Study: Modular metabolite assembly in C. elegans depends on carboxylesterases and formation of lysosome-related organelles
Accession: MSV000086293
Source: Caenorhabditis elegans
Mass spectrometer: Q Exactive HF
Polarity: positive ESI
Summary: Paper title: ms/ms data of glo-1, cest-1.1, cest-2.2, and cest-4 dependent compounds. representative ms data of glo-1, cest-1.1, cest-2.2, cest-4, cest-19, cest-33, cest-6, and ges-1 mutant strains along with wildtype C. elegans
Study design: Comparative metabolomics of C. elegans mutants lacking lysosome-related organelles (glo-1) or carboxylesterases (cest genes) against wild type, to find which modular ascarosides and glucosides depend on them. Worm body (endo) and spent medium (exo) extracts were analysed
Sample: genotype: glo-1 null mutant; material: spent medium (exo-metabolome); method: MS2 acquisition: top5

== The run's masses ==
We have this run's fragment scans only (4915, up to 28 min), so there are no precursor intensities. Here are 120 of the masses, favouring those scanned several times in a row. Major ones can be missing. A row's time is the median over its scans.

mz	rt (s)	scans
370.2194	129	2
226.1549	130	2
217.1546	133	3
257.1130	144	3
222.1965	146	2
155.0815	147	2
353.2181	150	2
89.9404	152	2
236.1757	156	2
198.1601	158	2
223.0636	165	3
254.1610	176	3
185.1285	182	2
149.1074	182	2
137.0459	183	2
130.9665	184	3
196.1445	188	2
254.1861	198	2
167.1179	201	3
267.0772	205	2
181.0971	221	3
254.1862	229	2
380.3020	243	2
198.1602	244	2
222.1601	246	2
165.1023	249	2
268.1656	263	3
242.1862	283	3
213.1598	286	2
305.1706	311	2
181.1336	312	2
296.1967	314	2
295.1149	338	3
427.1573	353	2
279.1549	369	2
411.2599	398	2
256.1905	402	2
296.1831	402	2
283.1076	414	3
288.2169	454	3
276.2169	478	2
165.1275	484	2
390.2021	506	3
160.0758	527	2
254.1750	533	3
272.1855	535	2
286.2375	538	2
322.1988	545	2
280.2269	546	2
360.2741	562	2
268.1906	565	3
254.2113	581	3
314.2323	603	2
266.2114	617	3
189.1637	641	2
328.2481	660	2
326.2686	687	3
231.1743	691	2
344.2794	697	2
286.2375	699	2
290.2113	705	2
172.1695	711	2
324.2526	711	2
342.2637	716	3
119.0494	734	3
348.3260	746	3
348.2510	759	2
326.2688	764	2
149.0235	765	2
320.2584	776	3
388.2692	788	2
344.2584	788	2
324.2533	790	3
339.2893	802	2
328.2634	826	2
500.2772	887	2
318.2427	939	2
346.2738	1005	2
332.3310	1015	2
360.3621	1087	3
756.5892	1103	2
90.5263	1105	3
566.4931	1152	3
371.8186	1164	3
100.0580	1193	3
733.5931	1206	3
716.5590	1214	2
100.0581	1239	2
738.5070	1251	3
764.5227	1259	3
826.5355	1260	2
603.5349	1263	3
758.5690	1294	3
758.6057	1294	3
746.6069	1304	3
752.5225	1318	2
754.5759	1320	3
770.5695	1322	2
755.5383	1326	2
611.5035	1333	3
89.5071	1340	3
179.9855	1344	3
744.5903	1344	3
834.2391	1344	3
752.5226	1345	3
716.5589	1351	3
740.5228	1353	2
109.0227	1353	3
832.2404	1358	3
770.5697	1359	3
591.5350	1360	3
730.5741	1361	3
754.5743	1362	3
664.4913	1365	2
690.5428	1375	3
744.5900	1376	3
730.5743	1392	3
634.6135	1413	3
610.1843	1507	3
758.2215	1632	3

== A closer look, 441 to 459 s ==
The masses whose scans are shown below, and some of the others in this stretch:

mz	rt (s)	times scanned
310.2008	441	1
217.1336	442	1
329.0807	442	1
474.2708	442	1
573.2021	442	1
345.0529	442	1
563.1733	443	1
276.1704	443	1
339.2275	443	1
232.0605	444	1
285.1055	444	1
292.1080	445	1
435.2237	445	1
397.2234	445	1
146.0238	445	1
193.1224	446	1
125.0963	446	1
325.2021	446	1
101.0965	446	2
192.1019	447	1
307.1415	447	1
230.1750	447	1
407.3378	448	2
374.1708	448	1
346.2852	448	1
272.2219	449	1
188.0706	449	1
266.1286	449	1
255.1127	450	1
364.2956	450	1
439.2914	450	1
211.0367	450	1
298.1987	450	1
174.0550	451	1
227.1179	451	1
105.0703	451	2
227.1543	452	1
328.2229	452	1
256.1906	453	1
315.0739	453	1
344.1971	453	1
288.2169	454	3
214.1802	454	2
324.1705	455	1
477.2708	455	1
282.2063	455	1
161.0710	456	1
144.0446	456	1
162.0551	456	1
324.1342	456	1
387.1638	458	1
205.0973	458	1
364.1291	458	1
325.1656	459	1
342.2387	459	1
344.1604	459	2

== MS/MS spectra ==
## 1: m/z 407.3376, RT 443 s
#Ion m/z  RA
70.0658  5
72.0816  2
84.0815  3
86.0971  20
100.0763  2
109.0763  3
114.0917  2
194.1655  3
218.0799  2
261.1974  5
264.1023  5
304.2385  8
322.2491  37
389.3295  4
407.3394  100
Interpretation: Tentative composition C23H43N4O2+.

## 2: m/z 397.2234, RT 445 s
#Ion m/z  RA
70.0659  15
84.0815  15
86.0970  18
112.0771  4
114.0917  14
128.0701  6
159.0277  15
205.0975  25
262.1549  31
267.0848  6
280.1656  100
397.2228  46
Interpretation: Tentative composition C22H29N4O3+.

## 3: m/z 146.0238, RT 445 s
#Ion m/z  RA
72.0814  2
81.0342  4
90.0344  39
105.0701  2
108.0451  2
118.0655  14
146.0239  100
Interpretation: Ion formula C8H4NO2+; adduct and structure open. Confidence 0.98.
Peaks:
  90.0344 C6H4N+ loss of C2O2
  146.0239 precursor

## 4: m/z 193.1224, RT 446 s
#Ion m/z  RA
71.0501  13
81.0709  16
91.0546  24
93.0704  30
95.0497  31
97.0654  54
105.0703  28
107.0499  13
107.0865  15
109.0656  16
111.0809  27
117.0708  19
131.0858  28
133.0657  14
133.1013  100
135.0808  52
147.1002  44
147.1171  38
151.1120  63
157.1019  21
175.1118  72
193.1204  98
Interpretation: Possibly a dimer of the ion at 97.0654. Candidate ion formulas, none certain: C12H17O2+ 0.96. Assuming C12H17O2+: peaks explained: 175.1118 C12H15O+, 157.1019 C12H13+, 151.1120 C10H15O+, 147.1171 C11H15+, 135.0808 C9H11O+, 133.1013 C10H13+, 133.0657 C9H9O+, 131.0858 C10H11+, 117.0708 C9H9+, 111.0809 C7H11O+, 109.0656 C7H9O+, 107.0865 C8H11+, 107.0499 C7H7O+, 105.0703 C8H9+, 97.0654 C6H9O+, 95.0497 C6H7O+, 93.0704 C7H9+, 91.0546 C7H7+, 81.0709 C6H9+, 71.0501 C4H7O+. Neutral losses: H2O to 175.1118, C2H2O to 151.1120, CH2O2 to 147.1171, C2H4O2 to 133.1013.

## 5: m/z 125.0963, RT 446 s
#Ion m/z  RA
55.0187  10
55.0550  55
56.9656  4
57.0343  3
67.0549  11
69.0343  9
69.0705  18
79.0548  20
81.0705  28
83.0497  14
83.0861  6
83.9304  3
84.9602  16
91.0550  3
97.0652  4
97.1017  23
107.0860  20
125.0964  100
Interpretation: Likely formula C8H12O ([M+H]+, ion C8H13O+). Confidence 0.78.
Peaks:
  55.0187 C3H3O+ loss of C5H10
  55.0550 C4H7+ loss of C4H6O
  57.0343 C3H5O+ loss of C5H8
  67.0549 C5H7+ loss of C3H6O
  69.0343 C4H5O+ loss of C4H8
  69.0705 C5H9+ loss of C3H4O
  79.0548 C6H7+ loss of C2H6O
  81.0705 C6H9+ loss of C2H4O
  83.0497 C5H7O+ loss of C3H6
  83.0861 C6H11+ loss of C2H2O
  91.0550 C7H7+
  97.0652 C6H9O+ loss of C2H4
  97.1017 C7H13+ loss of CO
  107.0860 C8H11+ loss of H2O
  125.0964 precursor

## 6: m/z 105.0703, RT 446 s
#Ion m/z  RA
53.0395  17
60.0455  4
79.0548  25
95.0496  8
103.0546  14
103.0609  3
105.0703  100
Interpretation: Ion formula C8H9+; adduct and structure open. Confidence 1.00.
Peaks:
  53.0395 C4H5+ loss of C4H4
  79.0548 C6H7+ loss of C2H2
  105.0703 precursor

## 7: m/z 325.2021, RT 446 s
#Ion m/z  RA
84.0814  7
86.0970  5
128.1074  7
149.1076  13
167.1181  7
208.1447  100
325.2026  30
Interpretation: Candidate ion formulas, none certain: C19H25N4O+ 0.89. The first would be C19H24N4O as [M+H]+. Assuming C19H25N4O+: assigned ions: 208.1447 C11H18N3O+, 167.1181 C9H15N2O+, 149.1076 C9H13N2+, 128.1074 C7H14NO+, 86.0970 C5H12N+, 84.0814 C5H10N+.

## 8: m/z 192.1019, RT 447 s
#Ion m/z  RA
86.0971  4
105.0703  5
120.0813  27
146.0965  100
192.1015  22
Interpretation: Ion formula C11H14NO2+; adduct and structure open. Confidence 1.00.
Peaks:
  105.0703 C8H9+ loss of C3H5NO2
  120.0813 C8H10N+ loss of C3H4O2
  146.0965 C10H12N+ loss of CH2O2
  192.1015 precursor

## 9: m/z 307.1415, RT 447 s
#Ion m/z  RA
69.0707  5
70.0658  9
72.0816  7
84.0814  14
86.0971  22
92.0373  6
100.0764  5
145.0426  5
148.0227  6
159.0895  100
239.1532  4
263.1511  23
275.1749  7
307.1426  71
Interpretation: Fragments with one fitting formula: 86.0971 C5H12N+, 84.0814 C5H10N+, 72.0816 C4H10N+, 70.0658 C4H8N+, 69.0707 C5H9+.

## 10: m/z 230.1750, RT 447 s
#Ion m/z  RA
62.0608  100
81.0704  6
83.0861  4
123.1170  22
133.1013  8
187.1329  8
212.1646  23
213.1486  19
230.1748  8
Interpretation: Likely formula C12H23NO3 ([M+H]+, ion C12H24NO3+). Confidence 0.97. Likely class: Organonitrogen compounds.
Peaks:
  62.0608 C2H8NO+
  81.0704 C6H9+
  83.0861 C6H11+
  123.1170 C9H15+
  133.1013 C10H13+
  187.1329 C10H19O3+ loss of C2H5N
  212.1646 C12H22NO2+ loss of H2O
  213.1486 C12H21O3+ loss of NH3
  230.1748 precursor

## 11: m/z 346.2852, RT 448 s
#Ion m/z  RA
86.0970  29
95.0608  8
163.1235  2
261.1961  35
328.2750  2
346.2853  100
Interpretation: Ion formula C21H36N3O+; adduct and structure open. Confidence 0.95.
Peaks:
  86.0970 C5H12N+
  95.0608 C5H7N2+
  163.1235 C10H15N2+
  346.2853 precursor

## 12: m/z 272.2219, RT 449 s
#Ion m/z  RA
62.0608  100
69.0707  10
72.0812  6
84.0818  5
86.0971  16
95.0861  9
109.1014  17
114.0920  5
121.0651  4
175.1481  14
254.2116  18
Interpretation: Likely formula C15H29NO3 ([M+H]+, ion C15H30NO3+). Confidence 0.83.
Possible structures for C15H29NO3 [M+H]+ (probability):
  CC(=O)CCCCCCCCCCC(=O)NCCO (in silico) 14%
  something else 86%
Peaks:
  62.0608 C2H8NO+
  69.0707 C5H9+
  72.0812 C4H10N+
  84.0818 C5H10N+
  86.0971 C5H12N+
  95.0861 C7H11+
  109.1014 C8H13+
  114.0920 C6H12NO+
  121.0651 C8H9O+
  175.1481 C13H19+
  254.2116 C15H28NO2+ loss of H2O

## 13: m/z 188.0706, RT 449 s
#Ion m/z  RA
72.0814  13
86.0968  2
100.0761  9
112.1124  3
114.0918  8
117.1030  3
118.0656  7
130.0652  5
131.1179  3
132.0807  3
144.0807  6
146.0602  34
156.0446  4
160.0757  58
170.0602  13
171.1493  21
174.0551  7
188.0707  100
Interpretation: Ion formula C11H10NO2+; adduct and structure open. Confidence 0.99.
Peaks:
  118.0656 C8H8N+ loss of C3H2O2
  130.0652 C9H8N+ loss of C2H2O2
  132.0807 C9H10N+ loss of C2O2
  144.0807 C10H10N+ loss of CO2
  146.0602 C9H8NO+ loss of C2H2O
  156.0446 C10H6NO+ loss of CH4O
  160.0757 C10H10NO+ loss of CO
  170.0602 C11H8NO+ loss of H2O
  174.0551 C10H8NO2+ loss of CH2
  188.0707 precursor

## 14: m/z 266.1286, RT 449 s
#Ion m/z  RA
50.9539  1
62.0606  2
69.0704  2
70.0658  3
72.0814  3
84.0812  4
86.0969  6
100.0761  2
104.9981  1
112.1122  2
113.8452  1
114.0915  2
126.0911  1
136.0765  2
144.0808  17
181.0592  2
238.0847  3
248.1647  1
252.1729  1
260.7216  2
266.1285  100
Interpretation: Likely formula C16H15N3O ([M+H]+, ion C16H16N3O+). Confidence 0.92. Likely class: Indoles and derivatives.
Possible structures for C16H15N3O [M+H]+ (probability):
  Nicotredole, O=C(NCCc1c[nH]c2ccccc12)c1cccnc1 39%
  something else 61%
Peaks:
  62.0606 C2H8NO+
  69.0704 C5H9+
  70.0658 C4H8N+
  72.0814 C4H10N+
  84.0812 C5H10N+
  100.0761 C5H10NO+
  136.0765 C8H10NO+
  144.0808 C10H10N+
  266.1285 precursor

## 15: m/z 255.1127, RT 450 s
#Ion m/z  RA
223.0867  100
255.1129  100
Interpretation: Tentatively Infractin, COC(=O)CCc1nccc2c1[nH]c1ccccc12 or a related isomer (C15H14N2O2, [M+H]+). Confidence 0.51. Likely class: Harmala alkaloids.
Possible structures for C15H14N2O2 [M+H]+ (probability):
  Infractin, COC(=O)CCc1nccc2c1[nH]c1ccccc12 34%
  11b-methoxy-2,11-dihydro-1H-indolizino[8,7-b]indol-3-one, COC12CCC(=O)N1C=Cc1c2[nH]c2ccccc12 4%
  something else 62%
Peaks:
  223.0867 C14H11N2O+ loss of CH4O
  255.1129 precursor

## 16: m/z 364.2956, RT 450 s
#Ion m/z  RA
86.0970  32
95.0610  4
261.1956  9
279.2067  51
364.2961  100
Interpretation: Likely formula C21H37N3O2 ([M+H]+, ion C21H38N3O2+).

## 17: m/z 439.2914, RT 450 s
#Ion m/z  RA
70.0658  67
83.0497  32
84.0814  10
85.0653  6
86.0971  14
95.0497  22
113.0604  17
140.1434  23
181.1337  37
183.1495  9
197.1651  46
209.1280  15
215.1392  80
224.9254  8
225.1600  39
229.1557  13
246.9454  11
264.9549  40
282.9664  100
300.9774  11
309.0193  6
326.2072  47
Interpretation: Likely formula C22H38N4O5 ([M+H]+, ion C22H39N4O5+). Confidence 0.87.
Peaks:
  70.0658 C4H8N+
  83.0497 C5H7O+
  84.0814 C5H10N+
  85.0653 C5H9O+
  86.0971 C5H12N+
  95.0497 C6H7O+
  113.0604 C6H9O2+
  140.1434 C9H18N+
  181.1337 C10H17N2O+
  183.1495 C10H19N2O+
  197.1651 C11H21N2O+
  215.1392 C10H19N2O3+
  225.1600 C12H21N2O2+
  229.1557 C11H21N2O3+

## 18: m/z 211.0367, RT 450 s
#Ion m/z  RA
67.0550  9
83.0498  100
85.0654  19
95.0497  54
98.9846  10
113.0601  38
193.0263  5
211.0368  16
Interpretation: Ion formula C6H12O6P+; adduct and structure open. Confidence 0.98.
Possible structures for C6H11O6P [M+H]+ (probability):
  CC1OC2COP(=O)(O)OC2C1O 8%
  CC1(O)COC2COP(=O)(O)OC21 8%
  something else 84%
Peaks:
  67.0550 C5H7+
  83.0498 C5H7O+
  85.0654 C5H9O+
  95.0497 C6H7O+
  98.9846 H4O4P+
  113.0601 C6H9O2+ loss of H3PO4
  193.0263 C6H10O5P+ loss of H2O
  211.0368 precursor

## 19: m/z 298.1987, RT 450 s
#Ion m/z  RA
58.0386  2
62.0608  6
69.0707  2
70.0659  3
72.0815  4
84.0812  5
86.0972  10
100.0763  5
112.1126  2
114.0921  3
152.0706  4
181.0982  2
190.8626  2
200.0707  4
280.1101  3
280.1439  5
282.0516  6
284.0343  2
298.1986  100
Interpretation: Fragments with one fitting formula: 114.0921 C6H12NO+, 112.1126 C7H14N+, 100.0763 C5H10NO+, 86.0972 C5H12N+, 84.0812 C5H10N+, 72.0815 C4H10N+, 70.0659 C4H8N+, 69.0707 C5H9+.

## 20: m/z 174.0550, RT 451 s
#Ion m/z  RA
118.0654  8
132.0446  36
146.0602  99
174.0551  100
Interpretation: Ion formula C10H8NO2+; adduct and structure open. Confidence 1.00. Likely class: Indoles and derivatives.
Possible structures (probability):
  (2-oxo-2,3-dihydro-1H-indol-3-yl)acetic acid, O=C(O)CC1C(O)=Nc2ccccc21 as [M+H-H2O]+ 17%
  1,8b-dihydrofuro[2,3-b]indol-2-one, O=C1CC2C(=Nc3ccccc32)O1 as [M+H]+ 4%
  something else 79%
Peaks:
  118.0654 C8H8N+ loss of C2O2
  132.0446 C8H6NO+ loss of C2H2O
  146.0602 C9H8NO+ loss of CO
  174.0551 precursor

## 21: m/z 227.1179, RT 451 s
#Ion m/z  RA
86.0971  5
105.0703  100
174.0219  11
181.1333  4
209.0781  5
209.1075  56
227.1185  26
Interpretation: Ion formula C14H15N2O+; adduct and structure open. Confidence 0.97.
Peaks:
  105.0703 C8H9+
  209.1075 C14H13N2+ loss of H2O
  227.1185 precursor

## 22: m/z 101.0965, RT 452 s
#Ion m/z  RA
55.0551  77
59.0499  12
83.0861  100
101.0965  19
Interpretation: Likely formula C6H12O ([M+H]+, ion C6H13O+). Confidence 0.74.
Peaks:
  55.0551 C4H7+ loss of C2H6O
  59.0499 C3H7O+ loss of C3H6
  83.0861 C6H11+ loss of H2O
  101.0965 precursor

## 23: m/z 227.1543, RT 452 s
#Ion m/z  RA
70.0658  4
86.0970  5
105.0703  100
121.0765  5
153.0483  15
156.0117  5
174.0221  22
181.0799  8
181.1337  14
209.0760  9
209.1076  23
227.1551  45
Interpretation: Ion formula C15H19N2+; adduct and structure open. Confidence 0.93.
Peaks:
  70.0658 C4H8N+
  86.0970 C5H12N+
  105.0703 C8H9+
  121.0765 C7H9N2+
  227.1551 precursor

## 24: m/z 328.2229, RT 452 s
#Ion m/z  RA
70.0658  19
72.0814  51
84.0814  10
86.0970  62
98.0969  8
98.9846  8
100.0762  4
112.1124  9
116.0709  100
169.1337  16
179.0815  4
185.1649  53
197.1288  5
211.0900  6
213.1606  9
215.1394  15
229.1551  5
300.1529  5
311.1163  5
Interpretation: Likely formula C16H29N3O4 ([M+H]+, ion C16H30N3O4+). Confidence 0.95.
Possible structures for C16H29N3O4 [M+H]+ (probability):
  Ile-Val-Pro, CCC(C)C(N)C(=O)NC(C(=O)N1CCCC1C(=O)O)C(C)C 10%
  Val-Ile-Pro, CCC(C)C(NC(=O)C(N)C(C)C)C(=O)N1CCCC1C(=O)O 8%
  Leu-Val-Pro, CC(C)CC(N)C(=O)NC(C(=O)N1CCCC1C(=O)O)C(C)C 6%
  Val-Leu-Pro, CC(C)CC(NC(=O)C(N)C(C)C)C(=O)N1CCCC1C(=O)O 4%
  something else 72%
Peaks:
  70.0658 C4H8N+
  72.0814 C4H10N+
  84.0814 C5H10N+
  86.0970 C5H12N+
  98.0969 C6H12N+
  100.0762 C5H10NO+
  112.1124 C7H14N+
  116.0709 C5H10NO2+
  169.1337 C9H17N2O+
  179.0815 C9H11N2O2+
  185.1649 C10H21N2O+
  197.1288 C10H17N2O2+
  213.1606 C11H21N2O2+
  215.1394 C10H19N2O3+
  229.1551 C11H21N2O3+ loss of C5H9NO

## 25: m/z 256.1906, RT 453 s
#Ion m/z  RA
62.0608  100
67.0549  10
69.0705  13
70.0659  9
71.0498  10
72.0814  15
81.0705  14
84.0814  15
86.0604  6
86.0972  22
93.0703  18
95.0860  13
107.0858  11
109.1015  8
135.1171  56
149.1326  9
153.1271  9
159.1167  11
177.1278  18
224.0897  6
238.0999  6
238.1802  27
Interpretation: Tentatively the lipid NAE 12:2;O (C14H25NO3, [M+H]+). Confidence 0.51.
Peaks:
  62.0608 C2H8NO+
  67.0549 C5H7+
  69.0705 C5H9+
  70.0659 C4H8N+
  71.0498 C4H7O+
  72.0814 C4H10N+
  81.0705 C6H9+
  84.0814 C5H10N+
  86.0604 C4H8NO+
  86.0972 C5H12N+
  93.0703 C7H9+
  95.0860 C7H11+
  107.0858 C8H11+
  109.1015 C8H13+
  135.1171 C10H15+
  149.1326 C11H17+
  153.1271 C10H17O+
  159.1167 C12H15+
  177.1278 C12H17O+

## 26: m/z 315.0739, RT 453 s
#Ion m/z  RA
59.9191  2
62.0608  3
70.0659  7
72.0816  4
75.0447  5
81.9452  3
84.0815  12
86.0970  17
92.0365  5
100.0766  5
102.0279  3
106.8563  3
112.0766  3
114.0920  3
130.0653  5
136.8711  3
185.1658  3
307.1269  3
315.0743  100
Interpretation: Candidate ion formulas, none certain: C12H16N2O6P+ 0.20; C17H12N2NaO3+ 0.10. Fragments with one fitting formula: 130.0653 C9H8N+, 114.0920 C6H12NO+, 112.0766 C6H10NO+, 100.0766 C5H10NO+, 86.0970 C5H12N+, 84.0815 C5H10N+, 75.0447 C3H7O2+, 72.0816 C4H10N+, 70.0659 C4H8N+.

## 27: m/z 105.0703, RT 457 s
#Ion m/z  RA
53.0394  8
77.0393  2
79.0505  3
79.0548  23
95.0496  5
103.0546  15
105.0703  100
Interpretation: Ion formula C8H9+; adduct and structure open. May be an in-source fragment. Confidence 0.98.
Peaks:
  53.0394 C4H5+ loss of C4H4
  77.0393 C6H5+ loss of C2H4
  79.0548 C6H7+ loss of C2H2
  105.0703 precursor

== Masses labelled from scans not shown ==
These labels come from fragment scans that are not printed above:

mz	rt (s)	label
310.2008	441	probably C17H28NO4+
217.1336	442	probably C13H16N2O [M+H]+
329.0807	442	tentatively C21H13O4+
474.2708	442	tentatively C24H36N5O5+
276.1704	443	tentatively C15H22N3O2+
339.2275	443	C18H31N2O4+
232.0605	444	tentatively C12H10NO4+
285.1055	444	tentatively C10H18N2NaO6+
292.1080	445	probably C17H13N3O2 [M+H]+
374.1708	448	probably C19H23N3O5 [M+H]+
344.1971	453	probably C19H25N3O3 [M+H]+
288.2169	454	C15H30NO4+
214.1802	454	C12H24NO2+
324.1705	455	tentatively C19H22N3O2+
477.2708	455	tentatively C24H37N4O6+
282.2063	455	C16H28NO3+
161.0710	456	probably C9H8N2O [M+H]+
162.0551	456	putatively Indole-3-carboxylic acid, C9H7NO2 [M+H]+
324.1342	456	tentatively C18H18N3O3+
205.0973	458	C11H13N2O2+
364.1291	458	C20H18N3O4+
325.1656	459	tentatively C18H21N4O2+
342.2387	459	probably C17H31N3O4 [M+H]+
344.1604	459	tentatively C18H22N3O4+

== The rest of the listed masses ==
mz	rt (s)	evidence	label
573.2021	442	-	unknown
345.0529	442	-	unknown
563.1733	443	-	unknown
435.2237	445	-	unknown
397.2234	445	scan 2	tentatively C22H29N4O3+
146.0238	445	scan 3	C8H4NO2+
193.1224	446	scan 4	unknown
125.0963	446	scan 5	probably C8H12O [M+H]+
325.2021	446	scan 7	unknown
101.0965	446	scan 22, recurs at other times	probably C6H12O [M+H]+ (perhaps background, or a peak's tail)
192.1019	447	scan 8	C11H14NO2+
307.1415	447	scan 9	unknown
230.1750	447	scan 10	probably C12H23NO3 [M+H]+
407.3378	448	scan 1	tentatively C23H43N4O2+
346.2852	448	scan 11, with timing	probably [M+H-H2O]+ of the molecule that gives 364.2956 (C21H37N3O2)
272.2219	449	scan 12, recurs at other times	probably C15H29NO3 [M+H]+ (perhaps background, or a peak's tail)
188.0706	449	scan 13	C11H10NO2+
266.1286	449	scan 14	probably C16H15N3O [M+H]+
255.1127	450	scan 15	tentatively Infractin or an isomer, C15H14N2O2 [M+H]+
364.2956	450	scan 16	probably C21H37N3O2 [M+H]+
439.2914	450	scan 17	probably C22H38N4O5 [M+H]+
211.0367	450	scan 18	C6H12O6P+
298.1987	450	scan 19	unknown
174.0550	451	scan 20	C10H8NO2+
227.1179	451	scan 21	C14H15N2O+
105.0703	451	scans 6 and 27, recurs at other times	C8H9+ (perhaps background, or a peak's tail)
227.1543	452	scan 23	C15H19N2+
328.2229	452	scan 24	probably C16H29N3O4 [M+H]+
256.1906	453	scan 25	tentatively NAE 12:2;O, C14H25NO3 [M+H]+
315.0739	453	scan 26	unknown
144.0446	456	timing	probably [M+H-H2O]+ of the molecule that gives 162.0551 (putatively Indole-3-carboxylic acid)
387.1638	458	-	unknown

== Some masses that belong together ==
- At 450 s, 2 masses probably come from one molecule, C21H37N3O2: 364.2956 [M+H]+ and 346.2852 [M+H-H2O]+.
- At 456 s, 2 masses probably come from one molecule, putatively Indole-3-carboxylic acid (C9H7NO2): 162.0551 [M+H]+ and 144.0446 [M+H-H2O]+.